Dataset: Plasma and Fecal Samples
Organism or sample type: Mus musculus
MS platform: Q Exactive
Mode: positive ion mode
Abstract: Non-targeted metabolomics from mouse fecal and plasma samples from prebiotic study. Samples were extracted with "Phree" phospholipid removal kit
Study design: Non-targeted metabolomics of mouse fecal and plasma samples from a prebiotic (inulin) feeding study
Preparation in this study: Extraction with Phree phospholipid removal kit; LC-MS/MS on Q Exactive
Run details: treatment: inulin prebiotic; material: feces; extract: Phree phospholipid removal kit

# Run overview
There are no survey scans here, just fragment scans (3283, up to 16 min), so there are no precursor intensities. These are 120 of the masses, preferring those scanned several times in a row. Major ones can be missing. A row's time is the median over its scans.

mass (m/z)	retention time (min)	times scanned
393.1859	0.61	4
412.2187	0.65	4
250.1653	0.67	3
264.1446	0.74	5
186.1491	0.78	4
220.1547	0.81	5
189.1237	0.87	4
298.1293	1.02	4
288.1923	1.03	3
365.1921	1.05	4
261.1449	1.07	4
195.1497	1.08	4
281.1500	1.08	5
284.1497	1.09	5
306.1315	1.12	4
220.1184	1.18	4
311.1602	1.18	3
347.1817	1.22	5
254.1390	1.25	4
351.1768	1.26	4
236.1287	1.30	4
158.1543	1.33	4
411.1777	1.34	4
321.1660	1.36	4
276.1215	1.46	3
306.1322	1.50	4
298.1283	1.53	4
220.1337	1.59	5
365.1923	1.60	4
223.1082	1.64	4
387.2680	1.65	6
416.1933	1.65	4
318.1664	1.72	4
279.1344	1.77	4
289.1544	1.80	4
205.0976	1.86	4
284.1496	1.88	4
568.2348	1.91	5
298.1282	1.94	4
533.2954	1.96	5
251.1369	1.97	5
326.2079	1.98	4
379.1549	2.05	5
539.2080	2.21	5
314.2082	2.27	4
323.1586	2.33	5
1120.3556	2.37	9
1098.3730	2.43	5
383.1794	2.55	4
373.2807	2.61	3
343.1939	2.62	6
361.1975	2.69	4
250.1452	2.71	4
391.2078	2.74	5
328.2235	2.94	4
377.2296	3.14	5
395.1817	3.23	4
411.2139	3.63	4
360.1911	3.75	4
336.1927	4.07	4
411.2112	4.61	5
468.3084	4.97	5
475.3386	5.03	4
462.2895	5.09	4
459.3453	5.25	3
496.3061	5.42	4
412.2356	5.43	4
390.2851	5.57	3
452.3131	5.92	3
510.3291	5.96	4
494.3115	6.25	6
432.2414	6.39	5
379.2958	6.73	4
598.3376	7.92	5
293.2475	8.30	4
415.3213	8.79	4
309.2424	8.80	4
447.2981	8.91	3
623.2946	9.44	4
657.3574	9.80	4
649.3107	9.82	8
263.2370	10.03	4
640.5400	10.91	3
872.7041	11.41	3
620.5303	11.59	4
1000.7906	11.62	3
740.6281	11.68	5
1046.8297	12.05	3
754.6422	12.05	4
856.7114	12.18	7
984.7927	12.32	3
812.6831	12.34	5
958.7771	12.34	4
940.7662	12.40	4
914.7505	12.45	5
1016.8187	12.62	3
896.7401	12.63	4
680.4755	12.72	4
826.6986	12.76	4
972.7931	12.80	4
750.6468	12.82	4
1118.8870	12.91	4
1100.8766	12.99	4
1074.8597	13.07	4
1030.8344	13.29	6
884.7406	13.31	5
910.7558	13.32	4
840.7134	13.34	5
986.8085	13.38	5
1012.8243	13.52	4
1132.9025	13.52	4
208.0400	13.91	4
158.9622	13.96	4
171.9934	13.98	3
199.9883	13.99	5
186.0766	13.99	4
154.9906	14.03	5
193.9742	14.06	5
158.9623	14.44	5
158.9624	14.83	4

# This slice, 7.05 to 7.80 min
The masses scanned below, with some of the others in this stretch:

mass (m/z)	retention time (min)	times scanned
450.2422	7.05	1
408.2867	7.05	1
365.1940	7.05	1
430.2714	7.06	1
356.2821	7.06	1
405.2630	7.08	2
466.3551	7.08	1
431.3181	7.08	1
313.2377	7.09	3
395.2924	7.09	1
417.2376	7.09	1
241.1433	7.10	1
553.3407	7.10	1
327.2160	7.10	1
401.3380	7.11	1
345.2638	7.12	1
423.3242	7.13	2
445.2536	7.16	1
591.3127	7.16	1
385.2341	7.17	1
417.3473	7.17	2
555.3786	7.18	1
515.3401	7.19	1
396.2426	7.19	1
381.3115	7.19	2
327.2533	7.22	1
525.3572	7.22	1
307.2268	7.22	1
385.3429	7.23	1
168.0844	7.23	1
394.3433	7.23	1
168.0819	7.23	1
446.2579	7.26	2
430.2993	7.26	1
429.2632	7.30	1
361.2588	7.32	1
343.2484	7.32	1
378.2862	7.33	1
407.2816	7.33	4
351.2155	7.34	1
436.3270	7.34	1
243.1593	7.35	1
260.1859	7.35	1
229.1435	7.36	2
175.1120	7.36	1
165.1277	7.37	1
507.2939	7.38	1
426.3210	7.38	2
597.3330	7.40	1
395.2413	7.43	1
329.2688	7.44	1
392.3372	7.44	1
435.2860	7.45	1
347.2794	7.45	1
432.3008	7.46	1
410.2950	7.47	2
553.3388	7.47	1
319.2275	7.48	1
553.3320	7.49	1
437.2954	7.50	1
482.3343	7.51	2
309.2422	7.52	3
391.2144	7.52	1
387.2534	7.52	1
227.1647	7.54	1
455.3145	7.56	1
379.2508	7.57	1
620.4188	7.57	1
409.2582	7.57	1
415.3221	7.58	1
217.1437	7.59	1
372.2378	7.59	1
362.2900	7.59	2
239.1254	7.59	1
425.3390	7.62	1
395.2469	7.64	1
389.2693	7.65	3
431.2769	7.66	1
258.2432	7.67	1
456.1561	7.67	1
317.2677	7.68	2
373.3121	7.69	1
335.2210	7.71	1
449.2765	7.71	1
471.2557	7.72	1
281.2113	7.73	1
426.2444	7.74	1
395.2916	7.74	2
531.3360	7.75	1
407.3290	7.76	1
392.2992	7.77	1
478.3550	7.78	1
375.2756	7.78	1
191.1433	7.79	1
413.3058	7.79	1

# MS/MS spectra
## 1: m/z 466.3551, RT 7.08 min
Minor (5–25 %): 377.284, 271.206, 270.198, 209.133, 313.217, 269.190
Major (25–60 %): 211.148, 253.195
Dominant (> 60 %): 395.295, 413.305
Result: The ion is C27H48NO5+. (p = 1.00).
Annotated peaks:
413.305 C27H41O3+
395.295 C27H39O2+
377.284 C27H37O+
253.195 C19H25+
211.148 C16H19+
209.133 C16H17+

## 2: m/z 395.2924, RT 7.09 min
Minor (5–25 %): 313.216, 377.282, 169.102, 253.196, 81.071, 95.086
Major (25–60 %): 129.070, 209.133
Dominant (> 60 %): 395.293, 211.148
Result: Precursor loses H2O to 377.282. Tentative formulas, best first: C22H39N2O4+ 0.67. If right, neutral C22H38N2O4, [M+H]+. Under C22H39N2O4+: assigned ions: 377.282 C22H37N2O3+, 313.216 C21H29O2+, 253.196 C19H25+, 211.148 C16H19+, 209.133 C16H17+, 169.102 C13H13+, 129.070 C10H9+, 95.086 C7H11+, 81.071 C6H9+.

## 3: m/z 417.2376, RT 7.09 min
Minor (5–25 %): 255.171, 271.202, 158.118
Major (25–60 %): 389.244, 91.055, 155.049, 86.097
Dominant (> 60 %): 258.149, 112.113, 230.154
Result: Precursor loses CO to 389.244. Tentative formulas, best first: C23H33N2O5+ 0.52. If right, neutral C23H32N2O5, [M+H]+. Under C23H33N2O5+: assigned ions: 389.244 C22H33N2O4+, 271.202 C14H27N2O3+, 258.149 C16H20NO2+, 255.171 C13H23N2O3+, 230.154 C15H20NO+, 158.118 C8H16NO2+, 155.049 C11H7O+, 112.113 C7H14N+, 91.055 C7H7+, 86.097 C5H12N+.

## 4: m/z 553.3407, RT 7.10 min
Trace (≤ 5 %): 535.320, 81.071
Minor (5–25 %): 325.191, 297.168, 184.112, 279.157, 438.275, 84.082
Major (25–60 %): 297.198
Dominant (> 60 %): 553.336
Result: Fragments with one fitting formula: 84.082 C5H10N+, 81.071 C6H9+. Possible markers: 84.082 (lysine or pipecolate immonium).

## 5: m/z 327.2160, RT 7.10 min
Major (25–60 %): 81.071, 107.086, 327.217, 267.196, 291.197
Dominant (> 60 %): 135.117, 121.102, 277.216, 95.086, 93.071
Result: Ion formula probably C18H31O5+. (p = 0.77).
Annotated peaks:
327.217 precursor
291.197 C18H27O3+
267.196 C16H27O3+
135.117 C10H15+
121.102 C9H13+
107.086 C8H11+
95.086 C7H11+
93.071 C7H9+
81.071 C6H9+

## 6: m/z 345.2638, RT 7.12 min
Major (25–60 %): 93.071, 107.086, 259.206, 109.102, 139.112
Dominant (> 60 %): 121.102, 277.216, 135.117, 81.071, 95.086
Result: A weak lead: FA 18:1;O3 methyl ester, C19H36O5, [M+H]+. (p = 0.53).
Annotated peaks:
277.216 C18H29O2+
259.206 C18H27O+
139.112 C9H15O+
135.117 C10H15+
121.102 C9H13+
109.102 C8H13+
107.086 C8H11+
95.086 C7H11+
93.071 C7H9+
81.071 C6H9+

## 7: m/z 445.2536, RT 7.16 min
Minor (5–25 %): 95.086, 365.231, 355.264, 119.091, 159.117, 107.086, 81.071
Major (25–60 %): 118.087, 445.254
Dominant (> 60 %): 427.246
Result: Tentative formulas, best first: C21H37N2O8+ 0.56. If right, neutral C21H36N2O8, [M+H]+. Under C21H37N2O8+: assigned product ions: 427.246 C21H35N2O7+, 365.231 C16H33N2O7+, 159.117 C12H15+, 118.087 C5H12NO2+, 107.086 C8H11+, 95.086 C7H11+, 81.071 C6H9+.

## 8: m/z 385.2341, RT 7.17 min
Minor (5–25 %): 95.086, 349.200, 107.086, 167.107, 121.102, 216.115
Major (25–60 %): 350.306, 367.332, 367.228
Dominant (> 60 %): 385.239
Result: Fragments with one fitting formula: 121.102 C9H13+, 107.086 C8H11+, 95.086 C7H11+.

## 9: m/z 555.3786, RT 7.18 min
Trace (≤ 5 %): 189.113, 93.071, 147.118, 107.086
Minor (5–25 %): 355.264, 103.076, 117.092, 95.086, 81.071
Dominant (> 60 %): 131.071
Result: Fragments with one fitting formula: 131.071 C6H11O3+, 117.092 C6H13O2+, 103.076 C5H11O2+, 95.086 C7H11+, 81.071 C6H9+. Tentative formulas, best first: C33H51N2O5+ 0.19.

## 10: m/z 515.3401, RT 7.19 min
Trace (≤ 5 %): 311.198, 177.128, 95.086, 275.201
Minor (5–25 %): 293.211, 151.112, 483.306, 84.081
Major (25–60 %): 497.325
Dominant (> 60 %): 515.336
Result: Fragments with one fitting formula: 151.112 C10H15O+, 95.086 C7H11+, 84.081 C5H10N+.

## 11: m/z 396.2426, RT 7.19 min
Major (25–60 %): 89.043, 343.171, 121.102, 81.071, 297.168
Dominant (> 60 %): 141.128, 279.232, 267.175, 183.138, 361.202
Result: Fragments with one fitting formula: 141.128 C9H17O+, 121.102 C9H13+, 81.071 C6H9+.

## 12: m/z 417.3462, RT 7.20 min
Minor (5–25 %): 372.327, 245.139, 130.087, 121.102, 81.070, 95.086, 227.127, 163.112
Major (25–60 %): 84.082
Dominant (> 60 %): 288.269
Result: Precursor loses CH3NO to 372.327. Fragments with one fitting formula: 163.112 C11H15O+, 130.087 C6H12NO2+, 121.102 C9H13+, 95.086 C7H11+, 84.082 C5H10N+, 81.070 C6H9+. Possible markers: 84.082 (lysine or pipecolate immonium). Tentative formulas, best first: C26H45N2O2+ 0.19.

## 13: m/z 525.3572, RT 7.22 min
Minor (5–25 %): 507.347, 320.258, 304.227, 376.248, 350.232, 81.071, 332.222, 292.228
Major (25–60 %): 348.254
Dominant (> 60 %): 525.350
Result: Precursor loses H2O to 507.347. Fragments with one fitting formula: 81.071 C6H9+.

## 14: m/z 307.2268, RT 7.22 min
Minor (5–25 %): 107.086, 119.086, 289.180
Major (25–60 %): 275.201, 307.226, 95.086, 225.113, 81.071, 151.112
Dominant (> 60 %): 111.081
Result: The ion is C19H31O3+. (p = 1.00).
Annotated peaks:
307.226 precursor
275.201 C18H27O2+
151.112 C10H15O+
119.086 C9H11+
111.081 C7H11O+
107.086 C8H11+
95.086 C7H11+
81.071 C6H9+

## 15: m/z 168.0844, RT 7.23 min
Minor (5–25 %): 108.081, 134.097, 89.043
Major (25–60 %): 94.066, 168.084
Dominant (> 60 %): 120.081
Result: Ion formula probably C9H14NS+. (p = 0.89).
Possible structures (probability):
3-(3-methylsulfanylpropyl)pyridine, CSCCCc1cccnc1 as [M+H]+ 0.14
[1-(3-methylsulfanylpropyl)pyrrol-2-yl]methanol, CSCCCn1cccc1CO as [M+H-H2O]+ 0.06
something else 0.80
Annotated peaks:
168.084 precursor
134.097 C9H12N+
120.081 C8H10N+
108.081 C7H10N+
94.066 C6H8N+
89.043 C4H9S+

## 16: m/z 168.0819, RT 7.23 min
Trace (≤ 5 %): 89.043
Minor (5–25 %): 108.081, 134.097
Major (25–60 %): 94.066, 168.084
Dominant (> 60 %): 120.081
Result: Unknown.

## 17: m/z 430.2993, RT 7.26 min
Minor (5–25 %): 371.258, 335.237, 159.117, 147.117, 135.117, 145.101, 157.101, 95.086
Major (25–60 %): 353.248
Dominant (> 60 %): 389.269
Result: Fragments with one fitting formula: 159.117 C12H15+, 157.101 C12H13+, 147.117 C11H15+, 145.101 C11H13+, 135.117 C10H15+, 95.086 C7H11+.

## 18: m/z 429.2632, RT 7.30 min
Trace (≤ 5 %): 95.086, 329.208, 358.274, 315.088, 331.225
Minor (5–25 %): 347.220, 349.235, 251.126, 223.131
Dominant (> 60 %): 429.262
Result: Fragments with one fitting formula: 95.086 C7H11+.

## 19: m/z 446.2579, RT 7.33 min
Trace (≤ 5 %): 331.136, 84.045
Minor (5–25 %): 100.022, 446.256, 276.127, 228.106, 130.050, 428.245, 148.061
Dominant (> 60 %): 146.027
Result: Tentative formulas, best first: C22H40NO6S+ 0.66. If right, neutral C22H39NO6S, [M+H]+. Under C22H40NO6S+: fragment formulas: 276.127 C12H22NO4S+, 228.106 C11H18NO2S+, 148.061 C5H10NO4+, 146.027 C5H8NO2S+, 130.050 C5H8NO3+, 100.022 C4H6NS+.

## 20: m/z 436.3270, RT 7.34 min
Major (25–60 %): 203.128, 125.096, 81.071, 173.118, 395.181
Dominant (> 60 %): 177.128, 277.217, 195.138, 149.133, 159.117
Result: Likely formula C22H42O7 ([M+NH4]+, ion C22H46NO7+). (p = 0.85).
Annotated peaks:
203.128 C10H19O4+
195.138 C12H19O2+
177.128 C12H17O+
173.118 C9H17O3+
159.117 C12H15+
149.133 C11H17+
125.096 C8H13O+
81.071 C6H9+

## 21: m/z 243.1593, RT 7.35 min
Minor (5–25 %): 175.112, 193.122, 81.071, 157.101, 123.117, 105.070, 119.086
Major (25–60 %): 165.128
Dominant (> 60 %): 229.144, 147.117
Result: A weak lead: FA 12:2;O2 methyl ester, C13H22O4, [M+H]+. (p = 0.55).
Annotated peaks:
229.144 C12H21O4+
193.122 C12H17O2+
175.112 C12H15O+
165.128 C11H17O+
157.101 C12H13+
147.117 C11H15+
123.117 C9H15+
119.086 C9H11+
105.070 C8H9+
81.071 C6H9+

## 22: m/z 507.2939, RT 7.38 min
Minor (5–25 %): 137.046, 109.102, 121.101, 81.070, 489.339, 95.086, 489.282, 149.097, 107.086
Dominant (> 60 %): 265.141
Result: Comes out with scan 21, and together they fit one molecule, C13H22O4, as [M+H]+ there and [2M+Na]+ here. So this ion is probably C26H44NaO8+.
Annotated peaks:
489.282 C26H42NaO7+
265.141 C13H22NaO4+
149.097 C10H13O+
121.101 C9H13+
109.102 C8H13+
107.086 C8H11+
95.086 C7H11+
81.070 C6H9+

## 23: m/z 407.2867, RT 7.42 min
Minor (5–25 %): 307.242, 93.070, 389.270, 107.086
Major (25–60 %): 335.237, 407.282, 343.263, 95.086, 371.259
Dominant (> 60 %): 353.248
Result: Fragments with one fitting formula: 107.086 C8H11+, 95.086 C7H11+, 93.070 C7H9+.

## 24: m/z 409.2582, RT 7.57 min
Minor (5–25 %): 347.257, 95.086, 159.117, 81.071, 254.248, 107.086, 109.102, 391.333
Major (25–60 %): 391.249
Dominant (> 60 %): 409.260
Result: Precursor loses H2O to 391.249. Fragments with one fitting formula: 159.117 C12H15+, 109.102 C8H13+, 107.086 C8H11+, 95.086 C7H11+, 81.071 C6H9+.

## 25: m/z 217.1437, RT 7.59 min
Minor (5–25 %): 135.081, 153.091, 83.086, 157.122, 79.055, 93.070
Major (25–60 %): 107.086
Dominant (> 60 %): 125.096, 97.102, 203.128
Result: [M+H]+ of C11H20O4, probably Dimethyl azelate, COC(=O)CCCCCCCC(=O)OC. (p = 0.71). Likely class: Fatty Acyls.
Possible structures for C11H20O4 [M+H]+ (probability):
Dimethyl azelate, COC(=O)CCCCCCCC(=O)OC 0.71
10-Methoxy-10-oxodecanoic acid, COC(=O)CCCCCCCCC(=O)O 0.04
something else 0.25
Annotated peaks:
203.128 C10H19O4+
157.122 C9H17O2+ (*CCCCCCCC(=O)OC)
153.091 C9H13O2+
135.081 C9H11O+
125.096 C8H13O+
107.086 C8H11+
97.102 C7H13+
93.070 C7H9+
83.086 C6H11+
79.055 C6H7+

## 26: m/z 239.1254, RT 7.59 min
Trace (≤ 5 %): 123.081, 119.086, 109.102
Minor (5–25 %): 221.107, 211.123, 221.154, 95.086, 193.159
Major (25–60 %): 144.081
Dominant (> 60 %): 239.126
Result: Comes out with scan 25, and the two masses fit one molecule, C11H20O4, as [M+H]+ there and [M+Na]+ here. The ion is then C11H20NaO4+.

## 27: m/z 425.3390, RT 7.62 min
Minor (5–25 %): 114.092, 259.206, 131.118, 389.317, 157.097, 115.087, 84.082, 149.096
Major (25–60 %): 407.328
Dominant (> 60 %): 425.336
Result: Ion formula probably C24H45N2O4+. (p = 0.77).
Annotated peaks:
425.336 precursor
407.328 C24H43N2O3+
389.317 C24H41N2O2+
157.097 C7H13N2O2+
149.096 C10H13O+
131.118 C6H15N2O+
115.087 C5H11N2O+
114.092 C6H12NO+
84.082 C5H10N+

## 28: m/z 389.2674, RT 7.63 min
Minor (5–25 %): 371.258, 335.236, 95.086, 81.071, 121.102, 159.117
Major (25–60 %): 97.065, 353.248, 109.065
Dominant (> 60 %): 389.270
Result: Tentatively 12beta-Hydroxy-3-oxochol-4-en-24-oic Acid, CC(CCC(=O)O)C1CCC2C3CCC4=CC(=O)CCC4(C)C3CC(O)C12C or a related isomer (C24H36O4, [M+H]+). (p = 0.51).
Possible structures for C24H36O4 [M+H]+ (probability):
12beta-Hydroxy-3-oxochol-4-en-24-oic Acid, CC(CCC(=O)O)C1CCC2C3CCC4=CC(=O)CCC4(C)C3CC(O)C12C 0.34
7alpha-hydroxy-3-oxochol-4-en-24-oate, CC(CCC(=O)O)C1CCC2C3C(O)CC4=CC(=O)CCC4(C)C3CCC12C 0.09
CC(CCC(=O)O)C1CCC2C3CCC4=CC(=O)CCC4(C)C3(O)CCC12C 0.06
6beta-Hydroxy-3-oxochol-4-en-24-oic Acid, CC(CCC(=O)O)C1CCC2C3CC(O)C4=CC(=O)CCC4(C)C3CCC12C 0.06
something else 0.45
Annotated peaks:
389.270 precursor
371.258 C24H35O3+
353.248 C24H33O2+
159.117 C12H15+
121.102 C9H13+
109.065 C7H9O+
97.065 C6H9O+
95.086 C7H11+
81.071 C6H9+

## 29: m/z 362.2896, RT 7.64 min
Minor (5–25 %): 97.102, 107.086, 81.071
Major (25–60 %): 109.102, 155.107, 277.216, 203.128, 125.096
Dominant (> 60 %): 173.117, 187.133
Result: Likely formula C19H36O5 ([M+NH4]+, ion C19H40NO5+). (p = 0.96).
Annotated peaks:
277.216 C18H29O2+
203.128 C10H19O4+
187.133 C10H19O3+
173.117 C9H17O3+
155.107 C9H15O2+
125.096 C8H13O+
109.102 C8H13+
107.086 C8H11+
97.102 C7H13+
81.071 C6H9+

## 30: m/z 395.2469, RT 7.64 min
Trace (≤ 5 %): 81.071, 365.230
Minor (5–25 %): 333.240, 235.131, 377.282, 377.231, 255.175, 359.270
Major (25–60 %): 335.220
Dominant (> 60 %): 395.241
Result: Precursor loses HCl to 359.270. Fragments with one fitting formula: 81.071 C6H9+.

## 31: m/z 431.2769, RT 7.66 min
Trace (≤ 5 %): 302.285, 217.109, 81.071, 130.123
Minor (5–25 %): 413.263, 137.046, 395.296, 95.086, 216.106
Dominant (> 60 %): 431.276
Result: Fragments with one fitting formula: 137.046 C5H5N4O+, 130.123 C7H16NO+, 95.086 C7H11+, 81.071 C6H9+.

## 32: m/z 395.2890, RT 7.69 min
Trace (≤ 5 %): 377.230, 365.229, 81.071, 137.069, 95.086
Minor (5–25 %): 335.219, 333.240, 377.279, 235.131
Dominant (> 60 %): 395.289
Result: Likely formula C20H40N2O4 ([M+Na]+, ion C20H40N2NaO4+). Another ion of the same compound would help confirm this. (p = 0.83).
Annotated peaks:
395.289 precursor
377.279 C20H38N2NaO3+
335.219 C18H32NaO4+
333.240 C19H34NaO3+
235.131 C12H20NaO3+
137.069 C5H10N2NaO+
95.086 C7H11+
81.071 C6H9+

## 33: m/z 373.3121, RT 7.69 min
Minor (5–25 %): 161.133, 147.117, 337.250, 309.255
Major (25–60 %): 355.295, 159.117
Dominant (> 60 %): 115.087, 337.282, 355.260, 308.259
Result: Ion formula probably C25H41O2+. Much of the strong signal is not assigned to this ion.

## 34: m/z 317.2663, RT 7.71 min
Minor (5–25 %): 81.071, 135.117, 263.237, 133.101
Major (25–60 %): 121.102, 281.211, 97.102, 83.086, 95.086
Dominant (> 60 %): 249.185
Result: Fragments with one fitting formula: 97.102 C7H13+, 95.086 C7H11+, 83.086 C6H11+, 81.071 C6H9+.

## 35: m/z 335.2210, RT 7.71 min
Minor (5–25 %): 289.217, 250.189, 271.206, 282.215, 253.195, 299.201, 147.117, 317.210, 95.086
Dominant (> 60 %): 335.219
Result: Precursor loses H2O to 317.210, 2 H2O to 299.201, CH2O2 to 289.217, CH2O2 + H2O to 271.206. Fragments with one fitting formula: 147.117 C11H15+, 95.086 C7H11+.

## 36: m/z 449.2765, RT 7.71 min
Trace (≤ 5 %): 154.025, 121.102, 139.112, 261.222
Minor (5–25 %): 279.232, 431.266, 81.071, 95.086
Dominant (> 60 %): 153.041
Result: Precursor loses H2O to 431.266. Tentative formulas, best first: C23H37N4O5+ 0.79. If right, neutral C23H36N4O5, [M+H]+. Under C23H37N4O5+: fragments: 431.266 C23H35N4O4+, 279.232 C18H31O2+, 154.025 C5H4N3O3+, 153.041 C5H5N4O2+, 139.112 C9H15O+, 121.102 C9H13+, 95.086 C7H11+, 81.071 C6H9+.

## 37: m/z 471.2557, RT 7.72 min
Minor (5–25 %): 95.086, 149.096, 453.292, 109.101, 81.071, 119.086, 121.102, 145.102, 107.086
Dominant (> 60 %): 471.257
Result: Fragments with one fitting formula: 149.096 C10H13O+, 145.102 C11H13+, 121.102 C9H13+, 119.086 C9H11+, 109.101 C8H13+, 107.086 C8H11+, 95.086 C7H11+, 81.071 C6H9+.

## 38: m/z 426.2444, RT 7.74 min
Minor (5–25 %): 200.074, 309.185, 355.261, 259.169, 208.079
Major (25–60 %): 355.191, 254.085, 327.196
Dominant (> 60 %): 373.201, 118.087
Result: Fragments with one fitting formula: 118.087 C5H12NO2+.

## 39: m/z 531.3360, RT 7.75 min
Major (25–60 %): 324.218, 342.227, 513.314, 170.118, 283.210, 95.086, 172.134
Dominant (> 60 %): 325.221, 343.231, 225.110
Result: Fragments with one fitting formula: 172.134 C9H18NO2+, 170.118 C9H16NO2+, 95.086 C7H11+.

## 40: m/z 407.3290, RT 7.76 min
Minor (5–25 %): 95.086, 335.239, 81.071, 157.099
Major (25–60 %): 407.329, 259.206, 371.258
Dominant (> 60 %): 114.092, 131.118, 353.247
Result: Ion formula probably C24H43N2O3+. A better scan would help confirm this. (p = 0.85).
Annotated peaks:
407.329 precursor
259.206 C18H27O+
131.118 C6H15N2O+
114.092 C6H12NO+
95.086 C7H11+
81.071 C6H9+

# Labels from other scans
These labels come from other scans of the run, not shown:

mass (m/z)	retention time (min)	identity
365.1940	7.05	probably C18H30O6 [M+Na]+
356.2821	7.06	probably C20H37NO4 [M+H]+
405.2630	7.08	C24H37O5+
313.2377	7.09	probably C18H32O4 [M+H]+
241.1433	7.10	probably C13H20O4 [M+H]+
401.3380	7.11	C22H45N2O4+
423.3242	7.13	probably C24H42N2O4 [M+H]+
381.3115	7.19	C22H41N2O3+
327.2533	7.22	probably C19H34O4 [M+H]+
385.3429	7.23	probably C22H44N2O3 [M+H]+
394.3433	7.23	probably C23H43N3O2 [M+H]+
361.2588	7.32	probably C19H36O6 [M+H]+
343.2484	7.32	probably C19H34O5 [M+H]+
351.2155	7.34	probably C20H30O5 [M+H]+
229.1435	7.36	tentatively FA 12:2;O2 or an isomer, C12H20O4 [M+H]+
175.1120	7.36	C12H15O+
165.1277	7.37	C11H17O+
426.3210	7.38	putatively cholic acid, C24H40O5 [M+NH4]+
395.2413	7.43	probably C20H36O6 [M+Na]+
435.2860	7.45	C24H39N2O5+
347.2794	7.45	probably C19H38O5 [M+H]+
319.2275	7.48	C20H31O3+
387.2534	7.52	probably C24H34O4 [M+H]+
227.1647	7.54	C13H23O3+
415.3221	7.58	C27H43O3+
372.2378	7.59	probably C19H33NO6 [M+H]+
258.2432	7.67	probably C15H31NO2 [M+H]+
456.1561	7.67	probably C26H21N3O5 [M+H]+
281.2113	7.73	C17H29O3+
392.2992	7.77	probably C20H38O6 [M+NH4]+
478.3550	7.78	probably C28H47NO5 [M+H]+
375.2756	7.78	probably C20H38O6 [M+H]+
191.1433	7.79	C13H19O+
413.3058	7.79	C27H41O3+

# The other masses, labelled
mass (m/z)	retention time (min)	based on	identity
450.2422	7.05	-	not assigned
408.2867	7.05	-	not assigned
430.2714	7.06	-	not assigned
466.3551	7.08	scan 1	C27H48NO5+
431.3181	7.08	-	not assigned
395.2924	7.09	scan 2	not assigned
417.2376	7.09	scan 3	not assigned
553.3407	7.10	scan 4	not assigned
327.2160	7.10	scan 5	tentatively C18H31O5+
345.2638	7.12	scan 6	tentatively FA 18:1;O3 methyl ester, C19H36O5 [M+H]+
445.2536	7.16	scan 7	not assigned
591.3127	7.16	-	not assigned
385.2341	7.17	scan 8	not assigned
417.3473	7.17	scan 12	not assigned
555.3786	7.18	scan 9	not assigned
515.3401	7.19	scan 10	not assigned
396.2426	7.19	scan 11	not assigned
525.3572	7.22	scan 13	not assigned
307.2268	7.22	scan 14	C19H31O3+
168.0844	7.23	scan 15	tentatively C9H14NS+
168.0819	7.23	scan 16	not assigned
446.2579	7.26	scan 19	not assigned
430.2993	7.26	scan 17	not assigned
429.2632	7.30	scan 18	not assigned
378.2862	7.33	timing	probably [M+NH4]+ of the molecule that gives 361.2588 (C19H36O6)
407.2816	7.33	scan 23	not assigned
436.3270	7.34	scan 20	probably C22H42O7 [M+NH4]+
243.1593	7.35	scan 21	tentatively FA 12:2;O2 methyl ester, C13H22O4 [M+H]+
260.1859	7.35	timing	probably [M+NH4]+ of the molecule that gives 243.1593 (tentatively FA 12:2;O2 methyl ester)
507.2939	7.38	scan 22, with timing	probably [2M+Na]+ of the molecule that gives 243.1593 (tentatively FA 12:2;O2 methyl ester)
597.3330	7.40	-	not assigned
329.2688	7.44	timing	probably [M+H-H2O]+ of the molecule that gives 347.2794 (C19H38O5)
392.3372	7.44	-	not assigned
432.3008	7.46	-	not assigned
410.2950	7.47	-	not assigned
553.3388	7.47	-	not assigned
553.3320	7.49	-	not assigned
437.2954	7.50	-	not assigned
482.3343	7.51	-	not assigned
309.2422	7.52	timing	probably [M+H-2H2O]+ of the molecule that gives 362.2900 (C19H36O5)
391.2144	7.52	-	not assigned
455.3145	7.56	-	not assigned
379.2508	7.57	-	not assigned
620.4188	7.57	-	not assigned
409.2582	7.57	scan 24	not assigned
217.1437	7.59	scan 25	likely Dimethyl azelate, C11H20O4 [M+H]+
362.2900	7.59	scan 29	probably C19H36O5 [M+NH4]+
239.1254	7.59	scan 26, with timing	probably [M+Na]+ of the molecule that gives 217.1437 (likely Dimethyl azelate)
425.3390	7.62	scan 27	tentatively C24H45N2O4+
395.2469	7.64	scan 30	not assigned
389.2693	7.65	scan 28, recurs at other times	tentatively 12beta-Hydroxy-3-oxochol-4-en-24-oic Acid or an isomer, C24H36O4 [M+H]+ (perhaps background, or a peak's tail)
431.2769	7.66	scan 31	not assigned
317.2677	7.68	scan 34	not assigned
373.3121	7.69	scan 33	tentatively C25H41O2+ (the spectrum may be mixed)
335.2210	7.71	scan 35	not assigned
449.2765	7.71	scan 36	not assigned
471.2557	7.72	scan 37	not assigned
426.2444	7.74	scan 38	not assigned
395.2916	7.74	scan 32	probably C20H40N2O4 [M+Na]+
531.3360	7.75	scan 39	not assigned
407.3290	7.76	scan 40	tentatively C24H43N2O3+

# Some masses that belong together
- At 7.32 min, 2 masses probably come from one molecule, C19H36O6: 361.2588 [M+H]+ and 378.2862 [M+NH4]+.
- At 7.35 min, 3 masses probably come from one molecule, tentatively FA 12:2;O2 methyl ester (C13H22O4): 243.1593 [M+H]+, 260.1859 [M+NH4]+ and 507.2939 [2M+Na]+.
- At 7.45 min, 2 masses probably come from one molecule, C19H38O5: 347.2794 [M+H]+ and 329.2688 [M+H-H2O]+.
- At 7.59 min, 2 masses probably come from one molecule, likely Dimethyl azelate (C11H20O4): 217.1437 [M+H]+ and 239.1254 [M+Na]+.
- At 7.59 min, 2 masses probably come from one molecule, C19H36O5: 362.2900 [M+NH4]+ and 309.2422 [M+H-2H2O]+.